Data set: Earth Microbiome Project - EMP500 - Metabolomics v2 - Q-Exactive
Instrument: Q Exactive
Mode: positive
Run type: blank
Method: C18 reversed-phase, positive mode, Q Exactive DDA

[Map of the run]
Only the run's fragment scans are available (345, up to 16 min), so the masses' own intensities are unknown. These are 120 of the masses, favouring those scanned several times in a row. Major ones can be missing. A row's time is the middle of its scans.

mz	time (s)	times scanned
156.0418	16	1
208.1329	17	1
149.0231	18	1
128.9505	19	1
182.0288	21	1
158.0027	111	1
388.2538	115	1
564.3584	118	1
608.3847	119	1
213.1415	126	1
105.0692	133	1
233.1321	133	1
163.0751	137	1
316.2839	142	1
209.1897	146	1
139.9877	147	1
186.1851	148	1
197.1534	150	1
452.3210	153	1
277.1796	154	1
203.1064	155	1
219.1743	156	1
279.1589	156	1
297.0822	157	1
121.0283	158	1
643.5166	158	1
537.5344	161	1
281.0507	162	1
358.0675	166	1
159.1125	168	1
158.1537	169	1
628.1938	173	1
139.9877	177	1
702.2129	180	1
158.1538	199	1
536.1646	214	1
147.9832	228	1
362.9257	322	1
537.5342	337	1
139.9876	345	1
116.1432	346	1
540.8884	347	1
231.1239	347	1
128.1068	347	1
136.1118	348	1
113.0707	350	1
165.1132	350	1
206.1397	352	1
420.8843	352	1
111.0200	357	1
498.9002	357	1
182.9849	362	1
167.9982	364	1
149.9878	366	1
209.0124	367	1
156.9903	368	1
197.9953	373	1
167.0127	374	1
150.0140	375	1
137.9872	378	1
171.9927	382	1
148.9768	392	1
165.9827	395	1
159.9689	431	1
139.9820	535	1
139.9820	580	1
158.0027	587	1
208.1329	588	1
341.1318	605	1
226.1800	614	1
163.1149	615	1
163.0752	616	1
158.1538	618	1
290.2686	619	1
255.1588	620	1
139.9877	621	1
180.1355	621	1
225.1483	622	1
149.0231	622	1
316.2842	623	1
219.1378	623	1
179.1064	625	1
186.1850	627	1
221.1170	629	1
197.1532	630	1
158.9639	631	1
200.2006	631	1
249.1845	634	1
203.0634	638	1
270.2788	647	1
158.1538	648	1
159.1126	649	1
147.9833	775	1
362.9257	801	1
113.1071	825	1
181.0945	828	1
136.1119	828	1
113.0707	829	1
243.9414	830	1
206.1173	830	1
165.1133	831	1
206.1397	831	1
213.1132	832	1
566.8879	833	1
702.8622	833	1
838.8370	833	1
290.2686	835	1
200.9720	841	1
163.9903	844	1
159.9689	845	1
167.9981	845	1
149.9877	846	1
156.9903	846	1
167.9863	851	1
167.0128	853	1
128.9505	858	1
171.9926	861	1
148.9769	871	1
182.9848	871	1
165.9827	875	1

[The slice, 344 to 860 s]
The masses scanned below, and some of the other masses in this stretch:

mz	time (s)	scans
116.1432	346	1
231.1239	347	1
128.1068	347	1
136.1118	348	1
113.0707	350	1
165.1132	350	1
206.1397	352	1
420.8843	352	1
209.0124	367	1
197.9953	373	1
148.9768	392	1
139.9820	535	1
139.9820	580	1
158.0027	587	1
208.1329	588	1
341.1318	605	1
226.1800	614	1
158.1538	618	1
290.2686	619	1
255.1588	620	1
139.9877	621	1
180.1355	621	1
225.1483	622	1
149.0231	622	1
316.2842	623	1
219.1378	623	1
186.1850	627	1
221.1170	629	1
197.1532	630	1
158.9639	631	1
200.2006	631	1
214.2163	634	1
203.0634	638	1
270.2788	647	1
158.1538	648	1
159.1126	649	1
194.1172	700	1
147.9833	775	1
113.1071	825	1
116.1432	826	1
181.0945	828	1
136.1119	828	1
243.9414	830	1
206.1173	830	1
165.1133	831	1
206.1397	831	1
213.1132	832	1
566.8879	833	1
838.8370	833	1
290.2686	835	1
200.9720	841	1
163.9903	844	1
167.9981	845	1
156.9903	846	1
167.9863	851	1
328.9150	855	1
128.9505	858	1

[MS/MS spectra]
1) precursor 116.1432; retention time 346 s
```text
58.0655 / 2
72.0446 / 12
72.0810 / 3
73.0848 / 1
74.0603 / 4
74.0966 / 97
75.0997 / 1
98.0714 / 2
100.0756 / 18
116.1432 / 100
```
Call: C7H18N+; most likely C7H17N as [M+H]+. No structure assigned. Confidence 0.96.
Assigned peaks:
- 74.0966 = C4H12N+
- 116.1432 = C7H18N+ (precursor)

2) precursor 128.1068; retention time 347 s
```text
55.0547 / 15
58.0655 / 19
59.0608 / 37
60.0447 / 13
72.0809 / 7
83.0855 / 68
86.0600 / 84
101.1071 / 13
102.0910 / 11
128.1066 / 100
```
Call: The ion is C7H14NO+. Confidence 1.00.
Assigned peaks:
- 55.0547 = C4H7+
- 58.0655 = C3H8N+
- 60.0447 = C2H6NO+
- 72.0809 = C4H10N+
- 83.0855 = C6H11+
- 86.0600 = C4H8NO+
- 102.0910 = C5H12NO+
- 128.1066 = C7H14NO+ (precursor)

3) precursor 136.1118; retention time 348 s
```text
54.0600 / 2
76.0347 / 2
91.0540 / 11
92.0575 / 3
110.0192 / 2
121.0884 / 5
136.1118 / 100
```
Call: The ion is C9H14N+. Confidence 1.00.
Assigned peaks:
- 91.0540 = C7H7+
- 121.0884 = C8H11N+•
- 136.1118 = C9H14N+ (precursor)

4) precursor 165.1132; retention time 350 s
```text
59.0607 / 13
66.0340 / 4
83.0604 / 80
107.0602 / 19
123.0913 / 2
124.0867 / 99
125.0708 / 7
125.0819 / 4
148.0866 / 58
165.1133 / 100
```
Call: The ion is C8H13N4+. Confidence 1.00.
Assigned peaks:
- 59.0607 = C2H7N2+
- 66.0340 = C4H4N+
- 83.0604 = C4H7N2+
- 107.0602 = C6H7N2+
- 124.0867 = C6H10N3+
- 125.0819 = C5H9N4+
- 148.0866 = C8H10N3+
- 165.1133 = C8H13N4+ (precursor)

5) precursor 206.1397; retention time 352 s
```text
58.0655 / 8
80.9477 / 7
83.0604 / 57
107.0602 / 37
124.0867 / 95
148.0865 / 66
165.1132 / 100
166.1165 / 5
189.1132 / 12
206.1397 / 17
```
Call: The ion is C10H16N5+. Confidence 1.00.
Assigned peaks:
- 58.0655 = C3H8N+
- 83.0604 = C4H7N2+
- 107.0602 = C6H7N2+
- 124.0867 = C6H10N3+
- 148.0865 = C8H10N3+
- 165.1132 = C8H13N4+
- 189.1132 = C10H13N4+
- 206.1397 = C10H16N5+ (precursor)

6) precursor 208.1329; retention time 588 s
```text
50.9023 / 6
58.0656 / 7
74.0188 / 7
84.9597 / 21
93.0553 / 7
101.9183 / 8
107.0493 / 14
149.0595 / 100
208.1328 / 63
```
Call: The ion is C12H18NO2+. Confidence 1.00.
Assigned peaks:
- 58.0656 = C3H8N+
- 107.0493 = C7H7O+
- 149.0595 = C9H9O2+
- 208.1328 = C12H18NO2+ (precursor)

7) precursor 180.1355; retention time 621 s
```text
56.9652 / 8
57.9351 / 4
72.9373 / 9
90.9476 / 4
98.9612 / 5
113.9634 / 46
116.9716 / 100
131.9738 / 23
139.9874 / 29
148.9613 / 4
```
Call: The ion is C9H19NNaO+. This ion alone may not settle the call. Much of the strong signal is not assigned to this ion.

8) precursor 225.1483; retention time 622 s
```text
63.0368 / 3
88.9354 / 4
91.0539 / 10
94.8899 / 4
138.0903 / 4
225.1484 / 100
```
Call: Tentative composition C13H21O3+.

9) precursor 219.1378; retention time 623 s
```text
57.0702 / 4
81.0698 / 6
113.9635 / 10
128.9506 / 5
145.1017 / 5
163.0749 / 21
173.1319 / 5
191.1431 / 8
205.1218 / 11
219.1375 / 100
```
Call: The ion is C14H19O2+. Confidence 0.99.
Assigned peaks:
- 57.0702 = C4H9+
- 81.0698 = C6H9+
- 145.1017 = C11H13+
- 163.0749 = C10H11O2+
- 173.1319 = C13H17+
- 191.1431 = C13H19O+
- 205.1218 = C13H17O2+
- 219.1375 = C14H19O2+ (precursor)

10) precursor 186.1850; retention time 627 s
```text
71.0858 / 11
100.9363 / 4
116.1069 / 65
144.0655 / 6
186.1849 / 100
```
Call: C11H24NO+; most likely C11H23NO as [M+H]+. No structure assigned. Confidence 0.94.
Assigned peaks:
- 71.0858 = C5H11+
- 116.1069 = C6H14NO+
- 186.1849 = C11H24NO+ (precursor)

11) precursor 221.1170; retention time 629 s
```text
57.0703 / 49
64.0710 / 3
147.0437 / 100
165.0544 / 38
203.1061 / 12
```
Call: The ion is C13H17O3+. Confidence 1.00.
Assigned peaks:
- 57.0703 = C4H9+
- 147.0437 = C9H7O2+
- 165.0544 = C9H9O3+
- 203.1061 = C13H15O2+

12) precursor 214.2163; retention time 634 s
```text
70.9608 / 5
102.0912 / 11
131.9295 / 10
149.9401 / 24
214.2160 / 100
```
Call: Tentative composition C13H28NO+. This spectrum alone may not be enough to confirm it.

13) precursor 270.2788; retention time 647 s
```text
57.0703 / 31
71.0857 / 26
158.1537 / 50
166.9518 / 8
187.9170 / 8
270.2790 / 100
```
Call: C17H36NO+; most likely C17H35NO as [M+H]+. No structure assigned. Confidence 0.97.
Assigned peaks:
- 57.0703 = C4H9+
- 71.0857 = C5H11+
- 158.1537 = C9H20NO+
- 270.2790 = C17H36NO+ (precursor)
Ranked candidates for C17H35NO [M+H]+:
- N,N-bis(2-ethylhexyl)formamide, CCCCC(CC)CN(C=O)CC(CC)CCCC (15%)
- N,N-dioctylformamide, CCCCCCCCN(C=O)CCCCCCCC (6%)
- N-octylnonanamide, CCCCCCCCNC(=O)CCCCCCCC (4%)
- something else (75%)

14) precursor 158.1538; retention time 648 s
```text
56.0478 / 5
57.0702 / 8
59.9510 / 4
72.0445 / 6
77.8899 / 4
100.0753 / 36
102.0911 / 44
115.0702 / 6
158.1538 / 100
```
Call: [M+H]+ of C9H19NO; best candidate, uncertain: N,N-dibutylformamide, CCCCN(C=O)CCCC. Confidence 0.57.
Assigned peaks:
- 57.0702 = C4H9+
- 72.0445 = C3H6NO+
- 100.0753 = C5H10NO+
- 102.0911 = C5H12NO+
- 158.1538 = C9H20NO+ (precursor)
Ranked candidates for C9H19NO [M+H]+:
- N,N-dibutylformamide, CCCCN(C=O)CCCC (57%)
- something else (43%)

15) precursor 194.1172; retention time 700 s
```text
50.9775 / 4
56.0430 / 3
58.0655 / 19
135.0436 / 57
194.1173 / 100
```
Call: C11H16NO2+; most likely C11H15NO2 as [M+H]+. No structure assigned. Confidence 0.92.
Assigned peaks:
- 58.0655 = C3H8N+
- 135.0436 = C8H7O2+
- 194.1173 = C11H16NO2+ (precursor)
Ranked candidates for C11H15NO2 [M+H]+:
- 1,3-Benzodioxolylbutanamine, CCC(N)Cc1ccc2c(c1)OCO2 (26%)
- 3-[[ethyl(methyl)amino]methyl]benzoic acid, CCN(C)Cc1cccc(C(=O)O)c1 (5%)
- something else (69%)

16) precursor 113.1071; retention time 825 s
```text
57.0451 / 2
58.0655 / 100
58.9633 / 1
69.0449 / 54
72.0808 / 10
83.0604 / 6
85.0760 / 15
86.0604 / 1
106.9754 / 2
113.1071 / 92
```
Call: C6H13N2+; most likely C6H12N2 as [M+H]+. No structure assigned. Confidence 0.81.
Assigned peaks:
- 58.0655 = C3H8N+
- 69.0449 = C3H5N2+
- 72.0808 = C4H10N+
- 83.0604 = C4H7N2+
- 85.0760 = C4H9N2+
- 113.1071 = C6H13N2+ (precursor)
Ranked candidates for C6H13N2 [M]+:
- cyanomethyl-ethyl-dimethylazanium, CC[N+](C)(C)CC#N (15%)
- something else (85%)

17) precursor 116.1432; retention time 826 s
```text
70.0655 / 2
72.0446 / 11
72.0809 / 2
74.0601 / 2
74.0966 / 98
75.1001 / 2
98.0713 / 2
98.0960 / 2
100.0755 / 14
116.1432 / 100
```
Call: C7H18N+; most likely C7H17N as [M+H]+. No structure assigned. Confidence 0.96.
Assigned peaks:
- 74.0966 = C4H12N+
- 116.1432 = C7H18N+ (precursor)

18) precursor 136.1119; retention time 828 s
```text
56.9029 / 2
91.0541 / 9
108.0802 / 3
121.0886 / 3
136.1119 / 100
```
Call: The ion is C9H14N+. Confidence 1.00.
Assigned peaks:
- 91.0541 = C7H7+
- 108.0802 = C7H10N+
- 121.0886 = C8H11N+•
- 136.1119 = C9H14N+ (precursor)

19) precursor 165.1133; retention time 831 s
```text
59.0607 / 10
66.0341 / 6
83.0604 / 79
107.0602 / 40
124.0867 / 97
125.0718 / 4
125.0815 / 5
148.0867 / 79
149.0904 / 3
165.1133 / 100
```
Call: The ion is C8H13N4+. Confidence 1.00.
Assigned peaks:
- 59.0607 = C2H7N2+
- 66.0341 = C4H4N+
- 83.0604 = C4H7N2+
- 107.0602 = C6H7N2+
- 124.0867 = C6H10N3+
- 125.0815 = C5H9N4+
- 148.0867 = C8H10N3+
- 165.1133 = C8H13N4+ (precursor)

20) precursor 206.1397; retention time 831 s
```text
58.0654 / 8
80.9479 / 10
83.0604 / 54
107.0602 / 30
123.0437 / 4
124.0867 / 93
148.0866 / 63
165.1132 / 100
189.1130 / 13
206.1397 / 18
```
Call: The ion is C10H16N5+. Confidence 1.00.
Assigned peaks:
- 58.0654 = C3H8N+
- 83.0604 = C4H7N2+
- 107.0602 = C6H7N2+
- 124.0867 = C6H10N3+
- 148.0866 = C8H10N3+
- 165.1132 = C8H13N4+
- 189.1130 = C10H13N4+
- 206.1397 = C10H16N5+ (precursor)

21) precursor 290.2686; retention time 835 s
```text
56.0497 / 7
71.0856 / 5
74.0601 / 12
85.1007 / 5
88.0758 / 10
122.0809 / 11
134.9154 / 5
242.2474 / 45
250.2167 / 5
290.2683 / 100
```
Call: Tentatively N,N-bis(2-hydroxyethyl)dodecan-1-amine oxide, CCCCCCCCCCCC[N+]([O-])(CCO)CCO or a related isomer (C16H35NO3, [M+H]+). Confidence 0.51.
Assigned peaks:
- 56.0497 = C3H6N+
- 71.0856 = C5H11+
- 74.0601 = C3H8NO+
- 85.1007 = C6H13+
- 88.0758 = C4H10NO+
- 122.0809 = C4H12NO3+
- 242.2474 = C15H32NO+
- 290.2683 = C16H36NO3+ (precursor)
Ranked candidates for C16H35NO3 [M+H]+:
- N,N-bis(2-hydroxyethyl)dodecan-1-amine oxide, CCCCCCCCCCCC[N+]([O-])(CCO)CCO (29%)
- something else (71%)

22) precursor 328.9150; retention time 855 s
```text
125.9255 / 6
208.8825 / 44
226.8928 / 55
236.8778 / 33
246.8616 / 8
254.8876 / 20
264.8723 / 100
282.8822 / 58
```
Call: Reads as inorganic or metal-containing ion. Confidence 0.80.

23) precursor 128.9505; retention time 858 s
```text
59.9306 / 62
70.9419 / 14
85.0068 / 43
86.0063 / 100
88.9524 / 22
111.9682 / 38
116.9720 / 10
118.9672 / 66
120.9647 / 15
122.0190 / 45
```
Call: Reads as inorganic or metal-containing ion. Confidence 0.80.

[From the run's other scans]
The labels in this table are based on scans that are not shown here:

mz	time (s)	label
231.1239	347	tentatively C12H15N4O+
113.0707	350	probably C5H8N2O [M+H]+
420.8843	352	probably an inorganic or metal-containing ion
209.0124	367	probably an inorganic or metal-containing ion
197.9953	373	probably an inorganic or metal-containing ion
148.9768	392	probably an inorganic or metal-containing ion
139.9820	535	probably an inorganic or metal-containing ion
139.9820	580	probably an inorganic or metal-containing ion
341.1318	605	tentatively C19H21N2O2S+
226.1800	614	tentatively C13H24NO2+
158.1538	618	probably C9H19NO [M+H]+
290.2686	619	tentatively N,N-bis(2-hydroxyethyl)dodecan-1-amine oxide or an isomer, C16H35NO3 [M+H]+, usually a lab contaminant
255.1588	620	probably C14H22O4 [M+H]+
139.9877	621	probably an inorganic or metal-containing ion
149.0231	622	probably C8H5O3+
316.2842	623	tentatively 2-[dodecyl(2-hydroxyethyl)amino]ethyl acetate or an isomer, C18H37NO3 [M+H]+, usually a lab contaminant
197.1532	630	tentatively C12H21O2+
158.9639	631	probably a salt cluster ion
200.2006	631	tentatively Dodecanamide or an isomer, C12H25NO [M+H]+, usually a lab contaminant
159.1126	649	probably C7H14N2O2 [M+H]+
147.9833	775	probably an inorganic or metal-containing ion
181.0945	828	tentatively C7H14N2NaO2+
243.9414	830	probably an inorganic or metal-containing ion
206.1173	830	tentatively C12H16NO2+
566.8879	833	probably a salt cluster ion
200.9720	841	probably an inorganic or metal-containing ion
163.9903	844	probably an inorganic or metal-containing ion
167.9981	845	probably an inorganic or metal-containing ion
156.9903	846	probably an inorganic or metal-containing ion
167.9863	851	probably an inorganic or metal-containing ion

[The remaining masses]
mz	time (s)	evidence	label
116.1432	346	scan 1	probably C7H17N [M+H]+
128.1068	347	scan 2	C7H14NO+
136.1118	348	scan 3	C9H14N+
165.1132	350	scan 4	C8H13N4+
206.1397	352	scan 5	C10H16N5+
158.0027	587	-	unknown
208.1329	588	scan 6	C12H18NO2+
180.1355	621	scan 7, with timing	probably [M+Na]+ of the molecule that gives 158.1538 (C9H19NO)
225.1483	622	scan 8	tentatively C13H21O3+
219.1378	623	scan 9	C14H19O2+
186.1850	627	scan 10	probably C11H23NO [M+H]+
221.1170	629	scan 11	C13H17O3+
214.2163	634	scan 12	tentatively C13H28NO+
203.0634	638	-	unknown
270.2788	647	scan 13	probably C17H35NO [M+H]+
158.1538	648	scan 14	tentatively N,N-dibutylformamide, C9H19NO [M+H]+, usually a lab contaminant
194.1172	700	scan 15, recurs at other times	probably C11H15NO2 [M+H]+ (perhaps background, or a peak's tail)
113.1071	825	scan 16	probably C6H12N2 [M+H]+
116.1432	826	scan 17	probably C7H17N [M+H]+
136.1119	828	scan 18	C9H14N+
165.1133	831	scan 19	C8H13N4+
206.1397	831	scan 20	C10H16N5+
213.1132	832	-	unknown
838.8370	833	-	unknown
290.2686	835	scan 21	tentatively N,N-bis(2-hydroxyethyl)dodecan-1-amine oxide or an isomer, C16H35NO3 [M+H]+, usually a lab contaminant
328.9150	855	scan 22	probably an inorganic or metal-containing ion
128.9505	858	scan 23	probably an inorganic or metal-containing ion

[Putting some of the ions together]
- At 618 s, 2 masses probably come from one molecule, C9H19NO: 158.1538 [M+H]+ and 180.1355 [M+Na]+.